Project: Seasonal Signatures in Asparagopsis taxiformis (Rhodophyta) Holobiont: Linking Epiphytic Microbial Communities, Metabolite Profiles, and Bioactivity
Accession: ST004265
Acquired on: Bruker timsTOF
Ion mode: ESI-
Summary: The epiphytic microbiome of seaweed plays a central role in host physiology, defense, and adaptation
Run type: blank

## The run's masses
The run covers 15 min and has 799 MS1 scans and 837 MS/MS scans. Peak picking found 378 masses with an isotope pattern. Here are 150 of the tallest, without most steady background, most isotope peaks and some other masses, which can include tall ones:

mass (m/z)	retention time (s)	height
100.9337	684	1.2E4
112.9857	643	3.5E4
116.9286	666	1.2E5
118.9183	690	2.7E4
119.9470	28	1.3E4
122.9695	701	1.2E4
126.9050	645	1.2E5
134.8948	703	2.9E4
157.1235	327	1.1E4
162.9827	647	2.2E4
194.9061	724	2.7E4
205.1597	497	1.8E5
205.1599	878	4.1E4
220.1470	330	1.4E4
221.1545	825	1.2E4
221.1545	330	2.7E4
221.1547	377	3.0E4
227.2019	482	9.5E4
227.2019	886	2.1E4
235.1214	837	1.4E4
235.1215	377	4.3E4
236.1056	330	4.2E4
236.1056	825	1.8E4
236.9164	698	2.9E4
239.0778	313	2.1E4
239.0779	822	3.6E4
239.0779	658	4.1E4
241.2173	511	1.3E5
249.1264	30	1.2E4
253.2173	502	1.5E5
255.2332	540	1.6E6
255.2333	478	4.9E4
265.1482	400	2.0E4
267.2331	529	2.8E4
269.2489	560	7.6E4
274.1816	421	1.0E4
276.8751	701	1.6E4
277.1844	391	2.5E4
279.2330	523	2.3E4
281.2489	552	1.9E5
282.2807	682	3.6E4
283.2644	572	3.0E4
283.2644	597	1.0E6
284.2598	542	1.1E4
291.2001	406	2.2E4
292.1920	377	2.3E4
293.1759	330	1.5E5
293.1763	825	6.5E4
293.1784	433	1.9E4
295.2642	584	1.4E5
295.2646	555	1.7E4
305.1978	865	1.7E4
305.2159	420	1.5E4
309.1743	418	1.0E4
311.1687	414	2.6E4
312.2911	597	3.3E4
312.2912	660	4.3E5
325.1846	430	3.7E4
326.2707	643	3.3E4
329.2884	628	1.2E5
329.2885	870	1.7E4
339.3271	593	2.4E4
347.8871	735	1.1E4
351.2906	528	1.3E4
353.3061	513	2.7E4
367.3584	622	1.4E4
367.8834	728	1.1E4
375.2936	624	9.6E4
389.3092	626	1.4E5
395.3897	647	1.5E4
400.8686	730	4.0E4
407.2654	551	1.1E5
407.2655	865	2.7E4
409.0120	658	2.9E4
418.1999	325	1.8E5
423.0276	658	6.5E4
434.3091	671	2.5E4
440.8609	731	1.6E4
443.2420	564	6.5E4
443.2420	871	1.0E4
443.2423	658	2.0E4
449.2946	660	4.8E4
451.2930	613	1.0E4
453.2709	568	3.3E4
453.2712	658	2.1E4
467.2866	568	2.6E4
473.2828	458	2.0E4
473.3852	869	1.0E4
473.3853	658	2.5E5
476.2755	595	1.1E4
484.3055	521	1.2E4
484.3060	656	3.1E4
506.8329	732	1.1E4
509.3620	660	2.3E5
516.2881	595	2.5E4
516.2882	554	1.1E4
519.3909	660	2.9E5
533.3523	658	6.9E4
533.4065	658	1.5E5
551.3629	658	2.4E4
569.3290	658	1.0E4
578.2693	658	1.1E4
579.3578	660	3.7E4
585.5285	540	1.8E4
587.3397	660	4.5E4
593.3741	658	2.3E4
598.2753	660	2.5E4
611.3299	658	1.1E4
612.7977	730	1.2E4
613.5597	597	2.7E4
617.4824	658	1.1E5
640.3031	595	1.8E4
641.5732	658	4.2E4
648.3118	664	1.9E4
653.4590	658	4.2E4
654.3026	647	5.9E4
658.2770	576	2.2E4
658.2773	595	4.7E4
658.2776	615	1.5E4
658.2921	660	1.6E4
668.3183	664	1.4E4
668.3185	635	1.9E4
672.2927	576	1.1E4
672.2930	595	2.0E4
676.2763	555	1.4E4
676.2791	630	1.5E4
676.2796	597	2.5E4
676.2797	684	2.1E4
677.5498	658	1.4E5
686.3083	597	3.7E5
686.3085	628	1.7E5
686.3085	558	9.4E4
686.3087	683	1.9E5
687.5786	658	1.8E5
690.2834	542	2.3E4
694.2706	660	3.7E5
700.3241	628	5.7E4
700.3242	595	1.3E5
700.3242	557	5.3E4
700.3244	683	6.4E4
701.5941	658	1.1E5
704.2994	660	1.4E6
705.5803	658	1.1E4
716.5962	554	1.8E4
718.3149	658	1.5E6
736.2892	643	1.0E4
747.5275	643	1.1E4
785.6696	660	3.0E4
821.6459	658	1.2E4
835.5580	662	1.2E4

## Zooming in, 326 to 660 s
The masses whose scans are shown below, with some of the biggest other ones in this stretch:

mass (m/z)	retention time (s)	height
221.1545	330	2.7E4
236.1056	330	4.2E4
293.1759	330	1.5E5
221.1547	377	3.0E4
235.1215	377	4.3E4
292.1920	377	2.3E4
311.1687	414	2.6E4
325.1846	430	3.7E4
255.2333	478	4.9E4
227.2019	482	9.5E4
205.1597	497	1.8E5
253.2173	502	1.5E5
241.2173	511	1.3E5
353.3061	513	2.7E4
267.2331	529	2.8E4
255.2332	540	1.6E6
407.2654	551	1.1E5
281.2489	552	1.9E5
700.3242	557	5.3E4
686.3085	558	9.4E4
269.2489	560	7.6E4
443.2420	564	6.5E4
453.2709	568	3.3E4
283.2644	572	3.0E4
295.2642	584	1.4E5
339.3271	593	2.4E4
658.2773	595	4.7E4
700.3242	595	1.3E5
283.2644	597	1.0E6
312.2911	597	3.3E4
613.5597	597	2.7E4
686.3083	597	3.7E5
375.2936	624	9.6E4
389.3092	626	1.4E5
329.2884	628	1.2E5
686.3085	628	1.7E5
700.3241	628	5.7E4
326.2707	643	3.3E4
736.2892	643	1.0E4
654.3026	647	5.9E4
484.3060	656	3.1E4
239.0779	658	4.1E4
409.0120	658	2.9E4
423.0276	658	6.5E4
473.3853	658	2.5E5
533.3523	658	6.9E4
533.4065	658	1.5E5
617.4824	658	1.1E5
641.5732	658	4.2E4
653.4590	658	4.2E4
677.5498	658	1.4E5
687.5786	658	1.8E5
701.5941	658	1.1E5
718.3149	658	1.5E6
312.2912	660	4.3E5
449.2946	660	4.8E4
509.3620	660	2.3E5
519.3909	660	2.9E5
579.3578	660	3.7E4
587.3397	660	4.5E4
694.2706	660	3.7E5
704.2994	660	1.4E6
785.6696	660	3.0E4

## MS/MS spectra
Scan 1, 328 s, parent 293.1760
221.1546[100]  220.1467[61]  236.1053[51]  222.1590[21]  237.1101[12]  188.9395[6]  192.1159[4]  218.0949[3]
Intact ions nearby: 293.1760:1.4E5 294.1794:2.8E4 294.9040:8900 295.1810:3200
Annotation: The ion is C17H25O4-. Confidence 1.00.
Assigned peaks:
- 236.1053 = C13H16O4-•
- 221.1546 = C14H21O2- loss of C3H4O2
- 220.1467 = C14H20O2-•

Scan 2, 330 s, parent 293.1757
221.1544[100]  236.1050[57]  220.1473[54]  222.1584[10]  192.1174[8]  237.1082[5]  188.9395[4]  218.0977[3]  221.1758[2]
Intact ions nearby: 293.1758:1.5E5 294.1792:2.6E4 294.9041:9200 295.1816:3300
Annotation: The ion is C17H25O4-. Confidence 1.00.
Assigned peaks:
- 236.1050 = C13H16O4-•
- 221.1544 = C14H21O2- loss of C3H4O2
- 220.1473 = C14H20O2-•

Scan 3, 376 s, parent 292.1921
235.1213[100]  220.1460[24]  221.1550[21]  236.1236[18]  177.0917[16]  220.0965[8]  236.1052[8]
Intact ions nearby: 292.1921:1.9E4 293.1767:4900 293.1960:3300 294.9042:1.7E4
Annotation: Likely formula C17H27NO3 ([M-H]-, ion C17H26NO3-). Confidence 0.98.
Assigned peaks:
- 235.1213 = C13H17NO3-•
- 221.1550 = C14H21O2- loss of C3H5NO
- 177.0917 = C11H13O2-

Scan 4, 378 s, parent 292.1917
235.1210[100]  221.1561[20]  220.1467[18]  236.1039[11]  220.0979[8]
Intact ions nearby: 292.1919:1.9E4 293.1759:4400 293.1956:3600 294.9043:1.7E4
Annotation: Likely formula C17H27NO3 ([M-H]-, ion C17H26NO3-). Confidence 0.96.
Assigned peaks:
- 235.1210 = C13H17NO3-•
- 220.1467 = C14H20O2-•
- 220.0979 = C12H14NO3- loss of C5H12

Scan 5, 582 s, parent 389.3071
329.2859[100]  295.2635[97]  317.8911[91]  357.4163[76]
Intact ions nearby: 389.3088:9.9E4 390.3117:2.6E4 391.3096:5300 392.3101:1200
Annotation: The ion is C25H41O3-. Confidence 0.92.
Assigned peaks:
- 329.2859 = C23H37O- loss of C2H4O2
- 295.2635 = C19H35O2- loss of C6H6O

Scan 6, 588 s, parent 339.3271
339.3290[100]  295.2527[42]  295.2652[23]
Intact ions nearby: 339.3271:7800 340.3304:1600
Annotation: The ion is C22H43O2-. This scan alone may not settle the call.

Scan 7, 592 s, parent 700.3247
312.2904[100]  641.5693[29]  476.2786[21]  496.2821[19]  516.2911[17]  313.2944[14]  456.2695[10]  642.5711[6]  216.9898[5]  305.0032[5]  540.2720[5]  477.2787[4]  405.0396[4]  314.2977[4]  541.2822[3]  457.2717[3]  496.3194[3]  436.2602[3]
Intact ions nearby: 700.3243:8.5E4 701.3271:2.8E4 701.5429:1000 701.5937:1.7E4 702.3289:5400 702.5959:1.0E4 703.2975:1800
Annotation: Formula only (level 4): C38H45F2N7O2S, [M-H]-.
Assigned peaks:
- 216.9898 = C7H3F2N2O2S-

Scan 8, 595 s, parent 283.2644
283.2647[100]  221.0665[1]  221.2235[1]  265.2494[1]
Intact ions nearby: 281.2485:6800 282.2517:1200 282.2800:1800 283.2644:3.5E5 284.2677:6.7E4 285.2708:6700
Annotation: The ion is C18H35O2-.

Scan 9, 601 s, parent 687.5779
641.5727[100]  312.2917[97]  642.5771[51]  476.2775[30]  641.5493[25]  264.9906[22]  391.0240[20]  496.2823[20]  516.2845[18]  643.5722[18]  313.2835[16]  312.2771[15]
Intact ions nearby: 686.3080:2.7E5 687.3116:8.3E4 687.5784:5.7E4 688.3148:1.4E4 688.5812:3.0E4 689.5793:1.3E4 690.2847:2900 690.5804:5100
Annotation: Tentative composition C40H79O8-. This scan alone may not settle the call. Much of the strong signal is not assigned to this ion. The spectrum may be mixed.

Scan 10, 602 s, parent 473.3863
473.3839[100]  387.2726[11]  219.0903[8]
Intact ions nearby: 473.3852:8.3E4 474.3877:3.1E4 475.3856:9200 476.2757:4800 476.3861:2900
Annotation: Tentative composition C27H53O6-. Another ion of the same compound would help confirm this.

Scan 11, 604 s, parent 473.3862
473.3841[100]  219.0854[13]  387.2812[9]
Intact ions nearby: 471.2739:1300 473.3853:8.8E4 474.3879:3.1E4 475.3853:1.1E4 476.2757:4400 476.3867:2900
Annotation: Tentative composition C27H53O6-. Another ion of the same compound would help confirm this.

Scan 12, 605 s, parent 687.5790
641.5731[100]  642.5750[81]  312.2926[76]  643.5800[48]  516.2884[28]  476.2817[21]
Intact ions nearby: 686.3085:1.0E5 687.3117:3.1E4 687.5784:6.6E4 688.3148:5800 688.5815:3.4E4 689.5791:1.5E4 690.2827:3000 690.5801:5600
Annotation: Likely inorganic or metal-containing ion. Confidence 0.80.

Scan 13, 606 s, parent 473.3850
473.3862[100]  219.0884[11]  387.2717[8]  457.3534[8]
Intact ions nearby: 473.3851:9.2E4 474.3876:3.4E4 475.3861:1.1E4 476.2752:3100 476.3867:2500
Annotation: Tentative composition C27H53O6-. Another ion of the same compound would help confirm this. Confidence 0.72.
Assigned peaks:
- 473.3862 = C27H53O6- (precursor)
- 457.3534 = C26H49O6- loss of CH4
- 219.0884 = C9H15O6-

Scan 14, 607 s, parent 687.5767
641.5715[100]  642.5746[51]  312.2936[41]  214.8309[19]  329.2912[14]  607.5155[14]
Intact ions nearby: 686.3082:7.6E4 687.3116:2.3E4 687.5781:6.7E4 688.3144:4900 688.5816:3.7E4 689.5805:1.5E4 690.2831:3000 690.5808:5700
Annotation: Likely inorganic or metal-containing ion. Confidence 0.80.

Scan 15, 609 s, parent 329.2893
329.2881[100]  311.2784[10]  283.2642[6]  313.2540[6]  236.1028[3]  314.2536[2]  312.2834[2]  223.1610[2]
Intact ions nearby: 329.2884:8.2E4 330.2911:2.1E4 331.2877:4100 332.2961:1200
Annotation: Tentative composition C20H41OS-. This scan alone may not settle the call.

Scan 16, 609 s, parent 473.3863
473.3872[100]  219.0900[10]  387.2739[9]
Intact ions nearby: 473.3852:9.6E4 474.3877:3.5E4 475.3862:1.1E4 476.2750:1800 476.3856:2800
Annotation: Tentative composition C27H53O6-. Another ion of the same compound would help confirm this.

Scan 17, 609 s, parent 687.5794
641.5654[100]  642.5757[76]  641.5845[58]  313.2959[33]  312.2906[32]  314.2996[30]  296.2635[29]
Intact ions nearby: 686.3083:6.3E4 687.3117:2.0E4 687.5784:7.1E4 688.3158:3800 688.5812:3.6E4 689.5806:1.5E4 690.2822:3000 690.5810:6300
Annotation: Likely inorganic or metal-containing ion. Confidence 0.80.

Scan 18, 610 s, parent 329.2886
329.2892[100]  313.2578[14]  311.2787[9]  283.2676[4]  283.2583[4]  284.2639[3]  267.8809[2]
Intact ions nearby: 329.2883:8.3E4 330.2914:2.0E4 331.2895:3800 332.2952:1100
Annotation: Tentative composition C20H41OS-. This scan alone may not settle the call. Confidence 0.70.
Assigned peaks:
- 329.2892 = C20H41OS- (precursor)
- 313.2578 = C19H37OS- loss of CH4
- 311.2787 = C20H39S- loss of H2O

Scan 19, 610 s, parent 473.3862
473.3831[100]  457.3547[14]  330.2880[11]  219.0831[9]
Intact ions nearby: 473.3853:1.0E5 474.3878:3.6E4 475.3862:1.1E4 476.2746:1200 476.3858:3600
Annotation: Tentative composition C27H53O6-. Another ion of the same compound would help confirm this.

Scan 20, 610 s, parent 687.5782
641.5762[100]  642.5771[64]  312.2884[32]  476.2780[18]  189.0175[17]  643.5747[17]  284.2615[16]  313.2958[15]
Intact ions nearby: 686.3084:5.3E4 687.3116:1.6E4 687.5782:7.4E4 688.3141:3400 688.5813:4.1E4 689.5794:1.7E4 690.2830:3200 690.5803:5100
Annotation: Likely inorganic or metal-containing ion. Confidence 0.80.

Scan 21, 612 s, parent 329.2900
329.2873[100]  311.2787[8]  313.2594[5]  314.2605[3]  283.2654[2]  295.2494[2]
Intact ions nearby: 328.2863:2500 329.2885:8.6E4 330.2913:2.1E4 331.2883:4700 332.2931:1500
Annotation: Tentative composition C20H41OS-. This scan alone may not settle the call.

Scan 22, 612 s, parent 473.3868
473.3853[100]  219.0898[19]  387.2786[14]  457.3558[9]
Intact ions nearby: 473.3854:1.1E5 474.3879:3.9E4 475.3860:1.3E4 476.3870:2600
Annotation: Tentative composition C27H53O6-. Another ion of the same compound would help confirm this.

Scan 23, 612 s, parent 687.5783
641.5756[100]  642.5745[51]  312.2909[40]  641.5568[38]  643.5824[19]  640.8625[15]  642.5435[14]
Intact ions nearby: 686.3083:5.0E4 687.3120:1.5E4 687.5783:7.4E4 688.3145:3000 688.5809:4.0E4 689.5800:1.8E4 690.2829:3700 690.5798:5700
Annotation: Tentative composition C40H79O8-. This scan alone may not settle the call.

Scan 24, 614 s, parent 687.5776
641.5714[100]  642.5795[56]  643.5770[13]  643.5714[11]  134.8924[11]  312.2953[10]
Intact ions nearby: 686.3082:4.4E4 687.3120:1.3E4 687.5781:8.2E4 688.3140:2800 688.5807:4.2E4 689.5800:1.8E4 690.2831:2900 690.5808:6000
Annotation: Likely inorganic or metal-containing ion. Confidence 0.80.

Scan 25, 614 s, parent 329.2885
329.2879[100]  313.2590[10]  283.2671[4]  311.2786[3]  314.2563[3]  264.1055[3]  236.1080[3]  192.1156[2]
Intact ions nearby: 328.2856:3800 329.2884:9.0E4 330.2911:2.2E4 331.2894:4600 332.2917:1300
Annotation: Tentative composition C20H41OS-. This scan alone may not settle the call.

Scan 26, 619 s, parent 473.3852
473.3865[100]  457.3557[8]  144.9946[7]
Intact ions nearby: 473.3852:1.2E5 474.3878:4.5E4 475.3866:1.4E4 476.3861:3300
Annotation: Tentative composition C27H53O6-. This scan alone may not settle the call.

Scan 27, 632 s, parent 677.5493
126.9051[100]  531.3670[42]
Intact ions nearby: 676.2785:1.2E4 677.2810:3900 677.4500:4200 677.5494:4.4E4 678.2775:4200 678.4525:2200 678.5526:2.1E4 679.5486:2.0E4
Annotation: This mass peaks at the same time as that of scan 9, and the two masses fit one molecule, C39H78O6, as [M+HCOO]- there and [M+Cl]- here. Going by this scan only: Likely inorganic or metal-containing ion. This scan alone may not settle the call. Confidence 0.78.

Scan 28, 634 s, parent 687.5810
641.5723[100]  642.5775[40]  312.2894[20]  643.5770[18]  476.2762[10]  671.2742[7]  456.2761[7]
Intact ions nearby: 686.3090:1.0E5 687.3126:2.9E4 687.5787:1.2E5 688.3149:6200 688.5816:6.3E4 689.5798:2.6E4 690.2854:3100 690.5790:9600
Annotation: Likely inorganic or metal-containing ion. Confidence 0.80.

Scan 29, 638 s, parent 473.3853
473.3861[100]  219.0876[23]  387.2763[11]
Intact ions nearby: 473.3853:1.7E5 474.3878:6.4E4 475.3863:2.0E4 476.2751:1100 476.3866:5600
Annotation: The ion is C27H53O6-. This scan alone may not settle the call. Confidence 0.92.
Assigned peaks:
- 473.3861 = C27H53O6- (precursor)
- 387.2763 = C21H39O6- loss of C6H14
- 219.0876 = C9H15O6-

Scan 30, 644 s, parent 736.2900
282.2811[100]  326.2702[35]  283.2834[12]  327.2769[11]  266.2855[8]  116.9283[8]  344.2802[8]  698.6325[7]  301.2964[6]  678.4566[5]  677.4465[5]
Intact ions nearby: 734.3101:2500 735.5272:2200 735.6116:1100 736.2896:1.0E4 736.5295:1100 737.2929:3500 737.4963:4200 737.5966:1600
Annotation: Unknown.

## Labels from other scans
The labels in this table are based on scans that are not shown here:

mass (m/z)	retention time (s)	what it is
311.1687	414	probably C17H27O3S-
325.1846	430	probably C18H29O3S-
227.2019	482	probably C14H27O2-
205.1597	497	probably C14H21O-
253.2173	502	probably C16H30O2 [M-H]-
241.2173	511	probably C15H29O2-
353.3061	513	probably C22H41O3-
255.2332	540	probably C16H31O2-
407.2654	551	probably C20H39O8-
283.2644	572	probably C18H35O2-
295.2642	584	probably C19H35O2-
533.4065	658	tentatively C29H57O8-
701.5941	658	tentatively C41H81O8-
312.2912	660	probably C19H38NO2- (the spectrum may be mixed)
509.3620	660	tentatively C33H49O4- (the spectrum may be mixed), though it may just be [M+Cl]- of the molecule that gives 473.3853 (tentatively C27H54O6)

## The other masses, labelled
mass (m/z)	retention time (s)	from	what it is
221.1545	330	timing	probably an in-source fragment of the molecule that gives 293.1759 (C17H25O4-)
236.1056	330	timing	probably an in-source fragment of the molecule that gives 293.1759 (C17H25O4-)
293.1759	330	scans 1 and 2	C17H25O4-
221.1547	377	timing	probably an in-source fragment of the molecule that gives 292.1920 (C17H27NO3)
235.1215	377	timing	probably an in-source fragment of the molecule that gives 292.1920 (C17H27NO3)
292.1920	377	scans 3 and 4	probably C17H27NO3 [M-H]-
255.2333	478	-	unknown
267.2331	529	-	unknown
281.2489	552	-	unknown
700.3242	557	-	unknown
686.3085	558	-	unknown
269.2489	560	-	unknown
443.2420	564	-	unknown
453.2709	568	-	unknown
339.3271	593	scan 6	probably C22H43O2-
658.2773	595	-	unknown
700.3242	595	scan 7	probably C38H45F2N7O2S [M-H]-
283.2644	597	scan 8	probably C18H35O2-
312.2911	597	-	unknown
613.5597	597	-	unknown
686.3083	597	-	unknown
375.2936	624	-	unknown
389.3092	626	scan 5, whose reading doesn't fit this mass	unknown
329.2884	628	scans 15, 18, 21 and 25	tentatively C20H41OS-
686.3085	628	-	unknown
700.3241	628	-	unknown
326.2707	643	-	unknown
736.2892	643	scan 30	unknown
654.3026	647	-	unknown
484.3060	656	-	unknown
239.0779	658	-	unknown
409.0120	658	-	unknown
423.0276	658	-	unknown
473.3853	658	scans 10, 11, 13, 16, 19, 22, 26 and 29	tentatively C27H53O6-, which with 519.3909 fits [M-H]- of C27H54O6
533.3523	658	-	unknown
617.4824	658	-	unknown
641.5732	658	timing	probably [M-H]- of the molecule that gives 687.5786 (tentatively C39H78O6)
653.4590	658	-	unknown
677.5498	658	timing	probably [M+Cl]- of the molecule that gives 687.5786 (tentatively C39H78O6)
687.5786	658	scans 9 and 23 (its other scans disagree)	tentatively C40H79O8- (the spectrum may be mixed), which with 641.5732 and 677.5498 fits [M+HCOO]- of C39H78O6
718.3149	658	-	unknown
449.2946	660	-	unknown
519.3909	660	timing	probably [M+HCOO]- of the molecule that gives 473.3853 (tentatively C27H54O6)
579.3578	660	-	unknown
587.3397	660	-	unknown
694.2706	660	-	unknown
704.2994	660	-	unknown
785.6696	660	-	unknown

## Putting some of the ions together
- At 377 s, 3 masses probably come from one molecule, C17H27NO3: 292.1920 [M-H]-, 221.1547 fragment and 235.1215 fragment.
- At 658 s, 2 masses probably come from one molecule, C27H54O6: 473.3853 [M-H]- and 519.3909 [M+HCOO]-.
- At 658 s, 3 masses probably come from one molecule, C39H78O6: 687.5786 [M+HCOO]-, 641.5732 [M-H]- and 677.5498 [M+Cl]-.